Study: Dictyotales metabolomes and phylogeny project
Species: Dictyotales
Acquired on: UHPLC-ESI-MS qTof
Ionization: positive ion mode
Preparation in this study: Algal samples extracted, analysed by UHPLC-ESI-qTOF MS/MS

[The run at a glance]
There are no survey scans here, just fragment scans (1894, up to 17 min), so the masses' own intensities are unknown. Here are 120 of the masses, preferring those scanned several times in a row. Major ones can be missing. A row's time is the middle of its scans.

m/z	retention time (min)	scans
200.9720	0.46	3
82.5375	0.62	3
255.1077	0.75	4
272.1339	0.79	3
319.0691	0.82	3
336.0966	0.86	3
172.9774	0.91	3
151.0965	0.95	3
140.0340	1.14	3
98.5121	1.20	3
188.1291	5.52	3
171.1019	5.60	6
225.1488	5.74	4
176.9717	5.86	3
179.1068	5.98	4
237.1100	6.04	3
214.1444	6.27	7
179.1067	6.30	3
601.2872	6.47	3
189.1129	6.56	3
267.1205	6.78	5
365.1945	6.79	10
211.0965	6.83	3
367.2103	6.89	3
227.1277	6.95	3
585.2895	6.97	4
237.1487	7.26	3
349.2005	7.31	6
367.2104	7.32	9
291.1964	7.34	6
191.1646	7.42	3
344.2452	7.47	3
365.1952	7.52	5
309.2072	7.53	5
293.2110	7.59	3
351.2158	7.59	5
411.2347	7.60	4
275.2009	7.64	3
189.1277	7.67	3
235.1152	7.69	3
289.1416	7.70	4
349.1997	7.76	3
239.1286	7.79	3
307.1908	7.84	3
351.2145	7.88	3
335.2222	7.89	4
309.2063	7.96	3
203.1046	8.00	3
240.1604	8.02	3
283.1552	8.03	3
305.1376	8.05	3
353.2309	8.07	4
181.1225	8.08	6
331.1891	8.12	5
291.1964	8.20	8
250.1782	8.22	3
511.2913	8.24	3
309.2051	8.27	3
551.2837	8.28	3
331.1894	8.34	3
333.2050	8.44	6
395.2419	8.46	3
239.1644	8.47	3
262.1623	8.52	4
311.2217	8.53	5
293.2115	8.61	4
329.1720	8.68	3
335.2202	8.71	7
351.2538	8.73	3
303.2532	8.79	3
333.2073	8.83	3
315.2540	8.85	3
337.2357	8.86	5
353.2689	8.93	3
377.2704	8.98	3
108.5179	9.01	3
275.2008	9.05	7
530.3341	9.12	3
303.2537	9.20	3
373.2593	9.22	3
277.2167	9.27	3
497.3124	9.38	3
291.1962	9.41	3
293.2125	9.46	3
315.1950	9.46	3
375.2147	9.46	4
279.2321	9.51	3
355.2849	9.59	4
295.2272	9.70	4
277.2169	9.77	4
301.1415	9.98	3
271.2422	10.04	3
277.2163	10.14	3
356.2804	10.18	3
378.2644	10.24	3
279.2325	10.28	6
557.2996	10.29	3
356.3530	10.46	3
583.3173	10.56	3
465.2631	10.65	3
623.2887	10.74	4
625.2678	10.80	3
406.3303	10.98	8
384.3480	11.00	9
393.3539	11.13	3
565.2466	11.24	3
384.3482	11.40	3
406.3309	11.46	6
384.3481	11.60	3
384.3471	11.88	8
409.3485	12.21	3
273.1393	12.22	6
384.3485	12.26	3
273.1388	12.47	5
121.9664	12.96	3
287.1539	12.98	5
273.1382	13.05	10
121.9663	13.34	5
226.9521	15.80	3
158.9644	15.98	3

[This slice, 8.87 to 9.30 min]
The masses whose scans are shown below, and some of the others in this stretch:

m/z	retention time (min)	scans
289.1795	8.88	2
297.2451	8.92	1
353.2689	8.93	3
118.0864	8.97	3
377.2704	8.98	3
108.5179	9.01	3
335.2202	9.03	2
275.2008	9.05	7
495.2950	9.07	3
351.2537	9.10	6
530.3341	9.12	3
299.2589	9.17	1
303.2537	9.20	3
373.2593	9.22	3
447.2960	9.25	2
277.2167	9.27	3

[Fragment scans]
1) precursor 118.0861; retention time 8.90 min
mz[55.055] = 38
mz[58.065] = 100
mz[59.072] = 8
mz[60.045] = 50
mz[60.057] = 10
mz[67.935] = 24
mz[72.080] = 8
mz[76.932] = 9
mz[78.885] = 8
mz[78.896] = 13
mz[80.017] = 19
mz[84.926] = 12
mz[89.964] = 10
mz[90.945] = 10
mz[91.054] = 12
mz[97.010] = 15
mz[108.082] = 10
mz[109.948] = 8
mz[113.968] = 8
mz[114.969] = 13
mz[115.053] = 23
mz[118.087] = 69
Ion formula C5H12NO2+; adduct and structure open. Estimated probability 1.00.
Peaks: 55.055: C4H7+; 58.065: C3H8N+; 60.045: C2H6NO+; 72.080: C4H10N+; 118.087: precursor

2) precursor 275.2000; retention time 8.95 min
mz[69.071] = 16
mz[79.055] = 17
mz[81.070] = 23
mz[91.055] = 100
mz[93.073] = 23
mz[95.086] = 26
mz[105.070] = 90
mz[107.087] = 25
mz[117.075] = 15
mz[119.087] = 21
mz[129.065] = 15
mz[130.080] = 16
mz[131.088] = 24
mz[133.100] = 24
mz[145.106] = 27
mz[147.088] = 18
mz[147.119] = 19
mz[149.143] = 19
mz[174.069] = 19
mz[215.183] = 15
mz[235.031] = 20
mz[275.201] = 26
Ion formula C18H27O2+; adduct and structure open.

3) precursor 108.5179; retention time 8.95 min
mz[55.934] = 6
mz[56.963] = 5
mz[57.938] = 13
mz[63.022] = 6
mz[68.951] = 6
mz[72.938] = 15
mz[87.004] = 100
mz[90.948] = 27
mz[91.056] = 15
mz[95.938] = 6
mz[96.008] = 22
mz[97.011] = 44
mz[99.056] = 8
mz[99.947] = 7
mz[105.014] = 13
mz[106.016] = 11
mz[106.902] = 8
Unassigned.

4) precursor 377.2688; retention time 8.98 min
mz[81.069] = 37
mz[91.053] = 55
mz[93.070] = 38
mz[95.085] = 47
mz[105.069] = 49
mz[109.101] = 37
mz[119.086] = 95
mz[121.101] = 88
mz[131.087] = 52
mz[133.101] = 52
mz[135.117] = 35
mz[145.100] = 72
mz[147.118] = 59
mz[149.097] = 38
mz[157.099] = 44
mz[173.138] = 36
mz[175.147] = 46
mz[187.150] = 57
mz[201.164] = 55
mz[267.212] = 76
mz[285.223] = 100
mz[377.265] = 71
By mass alone: 135.117 C10H15+, 133.101 C10H13+, 121.101 C9H13+, 119.086 C9H11+, 109.101 C8H13+, 95.085 C7H11+, 93.070 C7H9+, 81.069 C6H9+. Candidate ion formulas, none certain: C23H37O4+ 0.47.

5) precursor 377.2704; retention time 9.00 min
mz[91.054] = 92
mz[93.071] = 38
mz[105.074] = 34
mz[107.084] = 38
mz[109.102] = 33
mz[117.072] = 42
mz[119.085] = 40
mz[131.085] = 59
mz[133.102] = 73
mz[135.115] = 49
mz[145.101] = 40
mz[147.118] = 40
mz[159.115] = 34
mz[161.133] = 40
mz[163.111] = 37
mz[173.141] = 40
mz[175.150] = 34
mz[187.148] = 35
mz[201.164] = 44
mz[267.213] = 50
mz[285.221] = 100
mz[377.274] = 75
By mass alone: 161.133 C12H17+, 133.102 C10H13+, 119.085 C9H11+, 109.102 C8H13+, 93.071 C7H9+, 91.054 C7H7+. Possible markers: 91.054 (benzyl or tropylium). Candidate ion formulas, none certain: C24H33N4+ 0.16.

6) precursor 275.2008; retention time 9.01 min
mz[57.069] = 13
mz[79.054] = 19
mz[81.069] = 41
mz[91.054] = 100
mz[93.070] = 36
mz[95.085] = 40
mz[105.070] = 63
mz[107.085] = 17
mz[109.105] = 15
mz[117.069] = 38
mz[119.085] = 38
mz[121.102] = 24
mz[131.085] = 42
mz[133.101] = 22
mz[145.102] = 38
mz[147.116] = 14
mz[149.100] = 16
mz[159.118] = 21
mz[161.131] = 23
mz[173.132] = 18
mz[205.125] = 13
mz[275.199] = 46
Ion formula C18H27O2+; adduct and structure open. Estimated probability 1.00. Class: Fatty Acyls.
Peaks: 57.069: C4H9+; 79.054: C6H7+; 81.069: C6H9+; 91.054: C7H7+; 93.070: C7H9+; 95.085: C7H11+; 105.070: C8H9+; 119.085: C9H11+; 121.102: C9H13+; 131.085: C10H11+; 133.101: C10H13+; 159.118: C12H15+; 173.132: C13H17+; 275.199: precursor

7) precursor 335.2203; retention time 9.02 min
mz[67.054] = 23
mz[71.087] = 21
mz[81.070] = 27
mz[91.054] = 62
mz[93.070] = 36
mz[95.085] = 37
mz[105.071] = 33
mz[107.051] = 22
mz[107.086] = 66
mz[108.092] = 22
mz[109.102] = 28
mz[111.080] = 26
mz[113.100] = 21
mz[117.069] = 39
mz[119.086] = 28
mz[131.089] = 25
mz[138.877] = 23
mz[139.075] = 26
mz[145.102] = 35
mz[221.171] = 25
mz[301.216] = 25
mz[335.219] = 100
By mass alone: 145.102 C11H13+, 119.086 C9H11+, 111.080 C7H11O+, 107.086 C8H11+, 95.085 C7H11+, 93.070 C7H9+, 91.054 C7H7+, 81.070 C6H9+, 67.054 C5H7+. Possible markers: 91.054 (benzyl or tropylium).

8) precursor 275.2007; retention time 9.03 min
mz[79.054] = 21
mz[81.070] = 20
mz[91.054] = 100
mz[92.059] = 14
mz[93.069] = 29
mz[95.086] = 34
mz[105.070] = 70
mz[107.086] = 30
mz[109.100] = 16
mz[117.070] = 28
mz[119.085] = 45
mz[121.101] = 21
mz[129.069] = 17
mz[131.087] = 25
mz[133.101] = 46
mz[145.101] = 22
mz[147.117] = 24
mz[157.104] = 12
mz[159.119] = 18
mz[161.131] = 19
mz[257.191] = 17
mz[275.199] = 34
Ion formula C18H27O2+; adduct and structure open. Estimated probability 1.00. Class: Fatty Acyls.
Peaks: 79.054: C6H7+; 81.070: C6H9+; 91.054: C7H7+; 93.069: C7H9+; 95.086: C7H11+; 105.070: C8H9+; 107.086: C8H11+; 109.100: C8H13+; 117.070: C9H9+; 119.085: C9H11+; 121.101: C9H13+; 133.101: C10H13+; 145.101: C11H13+; 147.117: C11H15+; 257.191: C18H25O+; 275.199: precursor

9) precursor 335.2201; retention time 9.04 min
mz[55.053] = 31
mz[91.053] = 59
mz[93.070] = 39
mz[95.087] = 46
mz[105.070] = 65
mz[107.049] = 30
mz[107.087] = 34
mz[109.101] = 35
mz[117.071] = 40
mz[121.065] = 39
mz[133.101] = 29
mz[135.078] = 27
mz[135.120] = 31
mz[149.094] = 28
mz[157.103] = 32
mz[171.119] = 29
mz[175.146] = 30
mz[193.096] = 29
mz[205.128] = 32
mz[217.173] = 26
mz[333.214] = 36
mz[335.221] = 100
Tentative composition C20H31O4+. A better scan would help confirm this.

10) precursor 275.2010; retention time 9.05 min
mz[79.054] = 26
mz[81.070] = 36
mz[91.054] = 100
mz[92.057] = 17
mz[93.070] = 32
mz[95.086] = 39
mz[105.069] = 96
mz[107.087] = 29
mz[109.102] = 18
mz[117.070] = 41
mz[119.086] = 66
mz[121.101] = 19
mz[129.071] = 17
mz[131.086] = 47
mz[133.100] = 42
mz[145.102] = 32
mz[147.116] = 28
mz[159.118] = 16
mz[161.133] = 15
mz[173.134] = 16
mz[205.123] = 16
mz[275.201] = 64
Ion formula C18H27O2+; adduct and structure open. Estimated probability 1.00. Class: Fatty Acyls.
Peaks: 79.054: C6H7+; 81.070: C6H9+; 91.054: C7H7+; 93.070: C7H9+; 95.086: C7H11+; 109.102: C8H13+; 117.070: C9H9+; 119.086: C9H11+; 121.101: C9H13+; 129.071: C10H9+; 131.086: C10H11+; 145.102: C11H13+; 147.116: C11H15+; 159.118: C12H15+; 161.133: C12H17+; 205.123: C13H17O2+; 275.201: precursor

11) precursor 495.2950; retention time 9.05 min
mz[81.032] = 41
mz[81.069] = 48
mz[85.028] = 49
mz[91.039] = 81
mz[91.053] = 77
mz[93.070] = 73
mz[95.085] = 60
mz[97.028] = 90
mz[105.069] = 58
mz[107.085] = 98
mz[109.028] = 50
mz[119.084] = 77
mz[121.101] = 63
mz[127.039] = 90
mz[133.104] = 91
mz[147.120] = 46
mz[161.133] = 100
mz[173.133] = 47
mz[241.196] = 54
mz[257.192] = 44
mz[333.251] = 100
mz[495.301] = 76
By mass alone: 173.133 C13H17+, 161.133 C12H17+, 127.039 C6H7O3+, 107.085 C8H11+, 97.028 C5H5O2+, 95.085 C7H11+, 93.070 C7H9+, 91.039 C3H7O3+.

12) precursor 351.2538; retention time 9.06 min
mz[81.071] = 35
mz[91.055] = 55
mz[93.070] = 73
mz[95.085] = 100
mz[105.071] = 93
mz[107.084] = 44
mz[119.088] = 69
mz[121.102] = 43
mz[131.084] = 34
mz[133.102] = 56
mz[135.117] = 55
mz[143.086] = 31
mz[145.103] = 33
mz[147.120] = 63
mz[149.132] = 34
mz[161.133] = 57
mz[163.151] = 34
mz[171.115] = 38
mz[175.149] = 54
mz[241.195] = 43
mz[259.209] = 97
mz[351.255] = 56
Likely formula C21H34O4 ([M+H]+, ion C21H35O4+). Estimated probability 0.76.
Peaks: 81.071: C6H9+; 91.055: C7H7+; 93.070: C7H9+; 95.085: C7H11+; 105.071: C8H9+; 121.102: C9H13+; 133.102: C10H13+; 135.117: C10H15+; 143.086: C11H11+; 149.132: C11H17+; 161.133: C12H17+; 175.149: C13H19+; 241.195: C18H25+; 351.255: precursor

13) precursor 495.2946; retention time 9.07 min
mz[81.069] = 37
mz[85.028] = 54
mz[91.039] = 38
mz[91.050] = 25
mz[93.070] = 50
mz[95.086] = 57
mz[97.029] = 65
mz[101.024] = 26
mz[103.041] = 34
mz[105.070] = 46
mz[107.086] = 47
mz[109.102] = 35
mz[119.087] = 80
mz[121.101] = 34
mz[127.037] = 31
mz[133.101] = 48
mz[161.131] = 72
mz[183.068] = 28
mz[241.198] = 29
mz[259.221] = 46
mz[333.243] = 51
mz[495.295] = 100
Tentative composition C27H43O8+. Estimated probability 0.61.
Peaks: 81.069: C6H9+; 85.028: C4H5O2+; 91.039: C3H7O3+; 93.070: C7H9+; 95.086: C7H11+; 97.029: C5H5O2+; 101.024: C4H5O3+; 105.070: C8H9+; 107.086: C8H11+; 109.102: C8H13+; 121.101: C9H13+; 133.101: C10H13+; 333.243: C21H33O3+; 495.295: precursor

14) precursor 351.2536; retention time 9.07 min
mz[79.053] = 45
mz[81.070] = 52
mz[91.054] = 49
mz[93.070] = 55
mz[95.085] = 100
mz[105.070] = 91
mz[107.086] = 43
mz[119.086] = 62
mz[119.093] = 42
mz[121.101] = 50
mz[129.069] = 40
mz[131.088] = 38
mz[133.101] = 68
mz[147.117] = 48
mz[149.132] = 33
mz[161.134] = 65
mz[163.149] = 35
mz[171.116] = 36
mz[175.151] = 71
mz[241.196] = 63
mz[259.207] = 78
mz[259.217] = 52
Ion formula C21H35O4+; adduct and structure open. Estimated probability 1.00.
Peaks: 81.070: C6H9+; 91.054: C7H7+; 93.070: C7H9+; 95.085: C7H11+; 105.070: C8H9+; 107.086: C8H11+; 119.086: C9H11+; 121.101: C9H13+; 133.101: C10H13+; 147.117: C11H15+; 149.132: C11H17+; 163.149: C12H19+; 241.196: C18H25+; 259.207: C18H27O+

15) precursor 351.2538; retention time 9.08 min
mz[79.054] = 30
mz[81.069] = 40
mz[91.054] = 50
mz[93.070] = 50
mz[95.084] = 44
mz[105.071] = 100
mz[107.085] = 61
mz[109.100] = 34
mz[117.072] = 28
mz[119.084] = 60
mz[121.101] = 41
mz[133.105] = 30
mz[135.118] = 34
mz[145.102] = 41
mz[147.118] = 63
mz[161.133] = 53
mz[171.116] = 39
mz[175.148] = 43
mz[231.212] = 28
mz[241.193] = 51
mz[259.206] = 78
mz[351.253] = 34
Likely formula C21H34O4 ([M+H]+, ion C21H35O4+). Estimated probability 0.90.
Peaks: 79.054: C6H7+; 81.069: C6H9+; 91.054: C7H7+; 93.070: C7H9+; 105.071: C8H9+; 107.085: C8H11+; 121.101: C9H13+; 145.102: C11H13+; 147.118: C11H15+; 161.133: C12H17+; 171.116: C13H15+; 175.148: C13H19+; 259.206: C18H27O+; 351.253: precursor

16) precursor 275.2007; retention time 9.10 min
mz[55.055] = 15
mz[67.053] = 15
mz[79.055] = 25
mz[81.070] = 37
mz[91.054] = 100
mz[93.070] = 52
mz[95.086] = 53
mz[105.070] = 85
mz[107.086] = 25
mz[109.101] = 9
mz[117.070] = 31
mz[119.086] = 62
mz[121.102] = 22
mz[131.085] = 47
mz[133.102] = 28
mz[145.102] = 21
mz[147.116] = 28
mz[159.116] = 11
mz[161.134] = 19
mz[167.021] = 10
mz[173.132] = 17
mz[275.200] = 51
Ion formula C18H27O2+; adduct and structure open. Estimated probability 1.00. Class: Fatty Acyls.
Peaks: 55.055: C4H7+; 67.053: C5H7+; 79.055: C6H7+; 81.070: C6H9+; 91.054: C7H7+; 93.070: C7H9+; 95.086: C7H11+; 105.070: C8H9+; 107.086: C8H11+; 109.101: C8H13+; 117.070: C9H9+; 119.086: C9H11+; 121.102: C9H13+; 131.085: C10H11+; 133.102: C10H13+; 145.102: C11H13+; 147.116: C11H15+; 159.116: C12H15+; 161.134: C12H17+; 173.132: C13H17+; 275.200: precursor

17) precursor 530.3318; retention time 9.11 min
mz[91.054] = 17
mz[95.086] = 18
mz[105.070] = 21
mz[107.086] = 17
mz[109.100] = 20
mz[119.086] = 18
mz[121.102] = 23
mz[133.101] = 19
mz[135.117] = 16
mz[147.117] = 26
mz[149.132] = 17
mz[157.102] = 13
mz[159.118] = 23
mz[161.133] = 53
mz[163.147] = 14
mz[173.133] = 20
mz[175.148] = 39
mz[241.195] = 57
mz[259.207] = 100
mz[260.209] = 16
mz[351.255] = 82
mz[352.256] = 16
Likely formula C27H44O9 ([M+NH4]+, ion C27H48NO9+). Estimated probability 0.95.
Peaks: 91.054: C7H7+; 95.086: C7H11+; 105.070: C8H9+; 107.086: C8H11+; 109.100: C8H13+; 119.086: C9H11+; 121.102: C9H13+; 133.101: C10H13+; 135.117: C10H15+; 147.117: C11H15+; 149.132: C11H17+; 157.102: C12H13+; 159.118: C12H15+; 161.133: C12H17+; 173.133: C13H17+; 175.148: C13H19+; 241.195: C18H25+; 259.207: C18H27O+; 351.255: C21H35O4+

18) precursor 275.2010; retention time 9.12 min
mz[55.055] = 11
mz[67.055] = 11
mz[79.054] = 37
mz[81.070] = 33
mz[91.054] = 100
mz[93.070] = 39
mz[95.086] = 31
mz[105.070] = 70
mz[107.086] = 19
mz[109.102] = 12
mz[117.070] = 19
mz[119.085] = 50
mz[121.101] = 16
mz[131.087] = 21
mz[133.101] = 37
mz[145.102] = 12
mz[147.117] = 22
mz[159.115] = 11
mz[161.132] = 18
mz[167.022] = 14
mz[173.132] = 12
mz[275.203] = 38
Ion formula C18H27O2+; adduct and structure open. Estimated probability 1.00. Class: Fatty Acyls.
Peaks: 55.055: C4H7+; 67.055: C5H7+; 79.054: C6H7+; 81.070: C6H9+; 91.054: C7H7+; 93.070: C7H9+; 95.086: C7H11+; 105.070: C8H9+; 107.086: C8H11+; 109.102: C8H13+; 117.070: C9H9+; 119.085: C9H11+; 121.101: C9H13+; 133.101: C10H13+; 145.102: C11H13+; 147.117: C11H15+; 161.132: C12H17+; 173.132: C13H17+; 275.203: precursor

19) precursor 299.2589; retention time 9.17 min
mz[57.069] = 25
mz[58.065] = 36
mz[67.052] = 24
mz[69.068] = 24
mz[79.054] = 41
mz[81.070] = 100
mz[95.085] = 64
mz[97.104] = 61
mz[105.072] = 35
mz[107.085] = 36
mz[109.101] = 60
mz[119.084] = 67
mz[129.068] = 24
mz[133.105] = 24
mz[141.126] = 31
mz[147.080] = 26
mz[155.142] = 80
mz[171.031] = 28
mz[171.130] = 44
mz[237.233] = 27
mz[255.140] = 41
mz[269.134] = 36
Tentative composition C18H35O3+. Much of the strong signal is not assigned to this ion.

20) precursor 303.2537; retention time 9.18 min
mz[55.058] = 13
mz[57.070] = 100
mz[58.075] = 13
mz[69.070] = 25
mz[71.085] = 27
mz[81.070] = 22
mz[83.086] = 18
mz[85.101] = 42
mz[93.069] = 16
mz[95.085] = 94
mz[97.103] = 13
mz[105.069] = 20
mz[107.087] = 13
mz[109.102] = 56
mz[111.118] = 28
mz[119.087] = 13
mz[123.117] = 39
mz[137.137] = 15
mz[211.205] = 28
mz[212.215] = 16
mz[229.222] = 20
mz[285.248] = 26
Likely formula C17H34O4 ([M+H]+, ion C17H35O4+). Estimated probability 0.95. Class: Glycerolipids.
Peaks: 57.070: C4H9+; 69.070: C5H9+; 71.085: C5H11+; 81.070: C6H9+; 83.086: C6H11+; 85.101: C6H13+; 93.069: C7H9+; 95.085: C7H11+; 109.102: C8H13+; 123.117: C9H15+; 211.205: C14H27O+

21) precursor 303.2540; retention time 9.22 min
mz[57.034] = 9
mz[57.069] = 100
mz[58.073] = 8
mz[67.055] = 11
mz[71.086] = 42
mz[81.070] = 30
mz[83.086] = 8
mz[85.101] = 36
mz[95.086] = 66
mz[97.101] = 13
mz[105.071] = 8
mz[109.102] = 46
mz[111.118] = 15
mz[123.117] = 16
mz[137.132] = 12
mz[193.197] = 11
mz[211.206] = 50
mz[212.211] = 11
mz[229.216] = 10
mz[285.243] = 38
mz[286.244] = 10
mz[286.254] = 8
Likely formula C17H34O4 ([M+H]+, ion C17H35O4+). Estimated probability 0.96. Class: Glycerolipids.
Peaks: 57.034: C3H5O+; 57.069: C4H9+; 67.055: C5H7+; 71.086: C5H11+; 81.070: C6H9+; 83.086: C6H11+; 85.101: C6H13+; 95.086: C7H11+; 97.101: C7H13+; 109.102: C8H13+; 123.117: C9H15+; 137.132: C10H17+; 211.206: C14H27O+; 229.216: C14H29O2+; 285.243: C17H33O3+

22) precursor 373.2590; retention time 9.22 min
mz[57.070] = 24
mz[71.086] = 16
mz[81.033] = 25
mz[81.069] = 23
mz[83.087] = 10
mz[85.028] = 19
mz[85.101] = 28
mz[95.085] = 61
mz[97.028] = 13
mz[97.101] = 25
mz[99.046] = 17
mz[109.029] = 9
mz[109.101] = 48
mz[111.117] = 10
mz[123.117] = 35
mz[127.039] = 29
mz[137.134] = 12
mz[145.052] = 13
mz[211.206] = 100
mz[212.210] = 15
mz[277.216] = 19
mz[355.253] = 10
Ion formula C20H37O6+; adduct and structure open. Estimated probability 0.99.
Peaks: 57.070: C4H9+; 71.086: C5H11+; 81.033: C5H5O+; 81.069: C6H9+; 85.028: C4H5O2+; 85.101: C6H13+; 95.085: C7H11+; 97.028: C5H5O2+; 97.101: C7H13+; 109.029: C6H5O2+; 109.101: C8H13+; 111.117: C8H15+; 123.117: C9H15+; 127.039: C6H7O3+; 211.206: C14H27O+; 277.216: C18H29O2+
Candidates for C20H38O7 [M+H-H2O]+, with the chance of each: CCCCCCCCCCCCCC(=O)OCC1OC(O)C(O)C(O)C1O (5%); CCCCCCCCCCCCCC(=O)OCC(O)C(O)C(O)C(O)C=O (5%); none of these (90%)

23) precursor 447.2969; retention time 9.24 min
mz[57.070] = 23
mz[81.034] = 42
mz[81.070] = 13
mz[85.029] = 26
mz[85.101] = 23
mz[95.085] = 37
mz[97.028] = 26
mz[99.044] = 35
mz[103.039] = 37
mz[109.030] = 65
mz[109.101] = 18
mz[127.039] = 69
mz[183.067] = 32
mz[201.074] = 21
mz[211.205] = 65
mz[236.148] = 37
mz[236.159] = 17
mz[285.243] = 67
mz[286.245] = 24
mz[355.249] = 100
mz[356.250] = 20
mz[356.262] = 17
Tentative composition C23H43O8+. Estimated probability 0.51.
Peaks: 57.070: C4H9+; 81.034: C5H5O+; 81.070: C6H9+; 85.029: C4H5O2+; 85.101: C6H13+; 95.085: C7H11+; 97.028: C5H5O2+; 99.044: C5H7O2+; 103.039: C4H7O3+; 109.101: C8H13+; 127.039: C6H7O3+; 211.205: C14H27O+; 285.243: C17H33O3+; 355.249: C20H35O5+

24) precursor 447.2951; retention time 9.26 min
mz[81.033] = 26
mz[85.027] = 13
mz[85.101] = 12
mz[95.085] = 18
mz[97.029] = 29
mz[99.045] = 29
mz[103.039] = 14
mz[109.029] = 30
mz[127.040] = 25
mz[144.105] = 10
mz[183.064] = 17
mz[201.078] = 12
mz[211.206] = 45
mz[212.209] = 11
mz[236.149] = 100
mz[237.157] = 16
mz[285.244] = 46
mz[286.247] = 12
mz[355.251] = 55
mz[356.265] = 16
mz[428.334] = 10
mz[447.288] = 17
By mass alone: 109.029 C6H5O2+, 103.039 C4H7O3+, 97.029 C5H5O2+, 95.085 C7H11+, 85.101 C6H13+, 81.033 C5H5O+.

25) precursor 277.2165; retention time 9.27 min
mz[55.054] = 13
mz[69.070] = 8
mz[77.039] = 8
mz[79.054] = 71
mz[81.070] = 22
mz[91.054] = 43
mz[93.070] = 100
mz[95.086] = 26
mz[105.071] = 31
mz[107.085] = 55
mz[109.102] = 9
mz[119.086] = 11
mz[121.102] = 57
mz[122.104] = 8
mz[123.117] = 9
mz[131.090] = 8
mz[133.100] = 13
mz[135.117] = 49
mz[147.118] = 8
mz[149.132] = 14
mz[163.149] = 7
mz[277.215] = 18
Ion formula C18H29O2+; adduct and structure open. Estimated probability 1.00.
Peaks: 55.054: C4H7+; 69.070: C5H9+; 77.039: C6H5+; 79.054: C6H7+; 81.070: C6H9+; 91.054: C7H7+; 93.070: C7H9+; 95.086: C7H11+; 105.071: C8H9+; 107.085: C8H11+; 109.102: C8H13+; 119.086: C9H11+; 121.102: C9H13+; 123.117: C9H15+; 133.100: C10H13+; 135.117: C10H15+; 147.118: C11H15+; 149.132: C11H17+; 163.149: C12H19+; 277.215: precursor

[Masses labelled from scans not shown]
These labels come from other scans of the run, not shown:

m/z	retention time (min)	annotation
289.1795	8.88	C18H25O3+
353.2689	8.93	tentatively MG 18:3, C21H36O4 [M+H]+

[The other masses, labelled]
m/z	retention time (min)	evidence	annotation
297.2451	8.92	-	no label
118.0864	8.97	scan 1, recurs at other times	C5H12NO2+ (perhaps background, or a peak's tail)
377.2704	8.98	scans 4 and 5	no label
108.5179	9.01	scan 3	no label
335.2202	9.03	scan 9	tentatively C20H31O4+
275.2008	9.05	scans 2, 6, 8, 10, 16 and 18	probably C18H27O2+
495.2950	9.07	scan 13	tentatively C27H43O8+
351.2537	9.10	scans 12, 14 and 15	probably C21H34O4 [M+H]+
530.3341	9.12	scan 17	probably C27H44O9 [M+NH4]+
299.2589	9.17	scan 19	tentatively C18H35O3+ (the spectrum may be mixed)
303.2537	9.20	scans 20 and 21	probably C17H34O4 [M+H]+
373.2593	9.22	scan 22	C20H37O6+
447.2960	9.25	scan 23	tentatively C23H43O8+
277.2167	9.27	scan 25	C18H29O2+